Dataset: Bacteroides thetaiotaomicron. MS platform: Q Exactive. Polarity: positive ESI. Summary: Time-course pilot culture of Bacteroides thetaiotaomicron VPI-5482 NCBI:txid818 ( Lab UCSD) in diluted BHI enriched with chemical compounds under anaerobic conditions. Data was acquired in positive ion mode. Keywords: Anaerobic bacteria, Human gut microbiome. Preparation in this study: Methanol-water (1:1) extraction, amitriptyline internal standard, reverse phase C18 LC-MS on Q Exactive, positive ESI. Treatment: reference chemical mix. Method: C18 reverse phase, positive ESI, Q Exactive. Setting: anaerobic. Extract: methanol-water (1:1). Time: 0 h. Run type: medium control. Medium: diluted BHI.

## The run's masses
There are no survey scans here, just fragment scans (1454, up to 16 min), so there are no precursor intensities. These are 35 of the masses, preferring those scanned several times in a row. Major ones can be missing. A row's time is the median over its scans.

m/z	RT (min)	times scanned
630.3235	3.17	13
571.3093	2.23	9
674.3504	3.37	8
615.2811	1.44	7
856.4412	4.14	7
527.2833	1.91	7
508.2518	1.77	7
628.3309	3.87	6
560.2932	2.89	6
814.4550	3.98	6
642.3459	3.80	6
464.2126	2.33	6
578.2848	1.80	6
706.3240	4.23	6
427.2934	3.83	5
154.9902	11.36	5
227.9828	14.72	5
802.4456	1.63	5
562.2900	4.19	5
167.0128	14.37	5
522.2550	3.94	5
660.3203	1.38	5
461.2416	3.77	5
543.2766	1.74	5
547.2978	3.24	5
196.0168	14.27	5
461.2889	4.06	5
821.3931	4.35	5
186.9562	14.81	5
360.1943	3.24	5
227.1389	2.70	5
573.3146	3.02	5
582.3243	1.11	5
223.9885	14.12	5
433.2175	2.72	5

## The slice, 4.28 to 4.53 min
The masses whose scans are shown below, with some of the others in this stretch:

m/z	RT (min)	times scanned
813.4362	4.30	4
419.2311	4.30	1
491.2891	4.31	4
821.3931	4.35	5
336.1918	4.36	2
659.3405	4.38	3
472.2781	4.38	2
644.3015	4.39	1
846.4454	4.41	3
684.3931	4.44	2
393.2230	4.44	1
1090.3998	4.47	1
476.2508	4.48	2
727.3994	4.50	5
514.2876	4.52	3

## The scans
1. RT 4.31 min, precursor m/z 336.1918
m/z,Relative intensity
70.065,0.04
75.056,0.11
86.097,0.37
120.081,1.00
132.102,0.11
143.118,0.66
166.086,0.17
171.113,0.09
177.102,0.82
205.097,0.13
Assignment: Fragment formulas: 177.102 C10H13N2O+, 143.118 C7H15N2O+, 120.081 C8H10N+. Tentatively Gly-Leu-Phe, CC(C)CC(NC(=O)CN)C(=O)NC(Cc1ccccc1)C(=O)O or a related isomer (C17H25N3O4, [M+H]+). Confidence 0.52.
Ranked candidates for C17H25N3O4 [M+H]+:
Gly-Leu-Phe, CC(C)CC(NC(=O)CN)C(=O)NC(Cc1ccccc1)C(=O)O, p=0.29
Gly-Phe-Leu, CC(C)CC(NC(=O)C(Cc1ccccc1)NC(=O)CN)C(=O)O, p=0.05
Gly-Phe-Ile, CCC(C)C(NC(=O)C(Cc1ccccc1)NC(=O)CN)C(=O)O, p=0.05
Gly-Ile-Phe, CCC(C)C(NC(=O)CN)C(=O)NC(Cc1ccccc1)C(=O)O, p=0.05
other, p=0.56

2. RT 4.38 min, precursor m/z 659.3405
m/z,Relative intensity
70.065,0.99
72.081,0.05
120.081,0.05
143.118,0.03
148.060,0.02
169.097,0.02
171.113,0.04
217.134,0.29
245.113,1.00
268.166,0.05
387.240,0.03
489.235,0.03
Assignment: Fragments: 245.113 C10H17N2O5+, 217.134 C13H17N2O+, 72.081 C4H10N+, 70.065 C4H8N+. [M+H]+ of C32H46N6O9; probably CC(NC(=O)C(N)C(C)C)C(=O)N1CCCC1C(=O)NC(Cc1ccccc1)C(=O)N1CCCC1C(=O)NC(CCC(=O)O)C(=O)O or a near isomer. Confidence 0.74.

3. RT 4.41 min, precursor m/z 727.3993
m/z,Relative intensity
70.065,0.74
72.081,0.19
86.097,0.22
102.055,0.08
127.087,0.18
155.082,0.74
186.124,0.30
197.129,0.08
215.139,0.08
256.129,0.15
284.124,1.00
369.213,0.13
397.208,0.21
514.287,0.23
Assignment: Assigned ions: 284.124 C12H18N3O5+, 155.082 C7H11N2O2+, 70.065 C4H8N+. Tentative composition C32H55N8O11+. Confidence 0.64.

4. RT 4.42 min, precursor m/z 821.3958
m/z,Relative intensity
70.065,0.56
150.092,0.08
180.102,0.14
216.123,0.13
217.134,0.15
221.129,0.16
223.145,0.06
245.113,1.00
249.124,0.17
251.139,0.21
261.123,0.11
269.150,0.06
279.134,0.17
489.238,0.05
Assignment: Assigned product ions: 279.134 C14H19N2O4+, 251.139 C13H19N2O3+, 249.124 C13H17N2O3+, 245.113 C10H17N2O5+, 221.129 C12H17N2O2+, 70.065 C4H8N+. Tentative composition C38H57N6O14+. Confidence 0.72.

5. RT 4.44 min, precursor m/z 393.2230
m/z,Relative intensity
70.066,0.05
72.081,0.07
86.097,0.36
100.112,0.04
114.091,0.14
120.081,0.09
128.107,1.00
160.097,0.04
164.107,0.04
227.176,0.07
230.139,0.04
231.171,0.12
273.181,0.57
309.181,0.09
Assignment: Ion C17H33N2O8+, likely [M+H]+ of C17H32N2O8; structure open. Confidence 0.88. Class: Carboxylic acids and derivatives.

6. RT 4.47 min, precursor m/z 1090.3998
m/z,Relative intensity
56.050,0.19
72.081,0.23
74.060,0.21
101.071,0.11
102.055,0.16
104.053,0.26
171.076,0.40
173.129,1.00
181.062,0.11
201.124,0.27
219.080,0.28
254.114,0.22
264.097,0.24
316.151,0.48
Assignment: Low-mass fragments fit 173.129 C8H17N2O2+, 171.076 C7H11N2O3+, 102.055 C4H8NO2+, 74.060 C3H8NO+, 72.081 C4H10N+.

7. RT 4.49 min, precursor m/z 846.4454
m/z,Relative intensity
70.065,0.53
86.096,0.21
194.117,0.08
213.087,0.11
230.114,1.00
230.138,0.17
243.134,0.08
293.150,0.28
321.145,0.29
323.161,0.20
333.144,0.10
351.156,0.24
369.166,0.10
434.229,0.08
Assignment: Low-mass fragments fit 86.096 C5H12N+, 70.065 C4H8N+. Commonly read as 86.096 (leucine or isoleucine immonium), 70.065 (proline immonium), though other structures fit.

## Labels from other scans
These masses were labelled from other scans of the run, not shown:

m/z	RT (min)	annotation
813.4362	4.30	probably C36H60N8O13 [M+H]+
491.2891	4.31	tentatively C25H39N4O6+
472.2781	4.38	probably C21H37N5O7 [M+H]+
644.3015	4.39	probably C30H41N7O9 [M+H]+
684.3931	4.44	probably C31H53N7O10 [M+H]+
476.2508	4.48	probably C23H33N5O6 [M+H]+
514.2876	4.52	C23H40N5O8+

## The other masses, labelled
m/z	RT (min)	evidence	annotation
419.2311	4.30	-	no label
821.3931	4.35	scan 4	tentatively C38H57N6O14+
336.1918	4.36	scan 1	tentatively Gly-Leu-Phe or an isomer, C17H25N3O4 [M+H]+
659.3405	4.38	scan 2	likely CC(NC(=O)C(N)C(C)C)C(=O)N1CCCC1C(=O)NC(Cc1ccccc1)C(=O)N1CCCC1C(=O)NC(CCC(=O)O)C(=O)O or an isomer, C32H46N6O9 [M+H]+
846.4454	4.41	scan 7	no label
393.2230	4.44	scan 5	probably C17H32N2O8 [M+H]+
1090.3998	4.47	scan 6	no label
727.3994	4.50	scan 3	tentatively C32H55N8O11+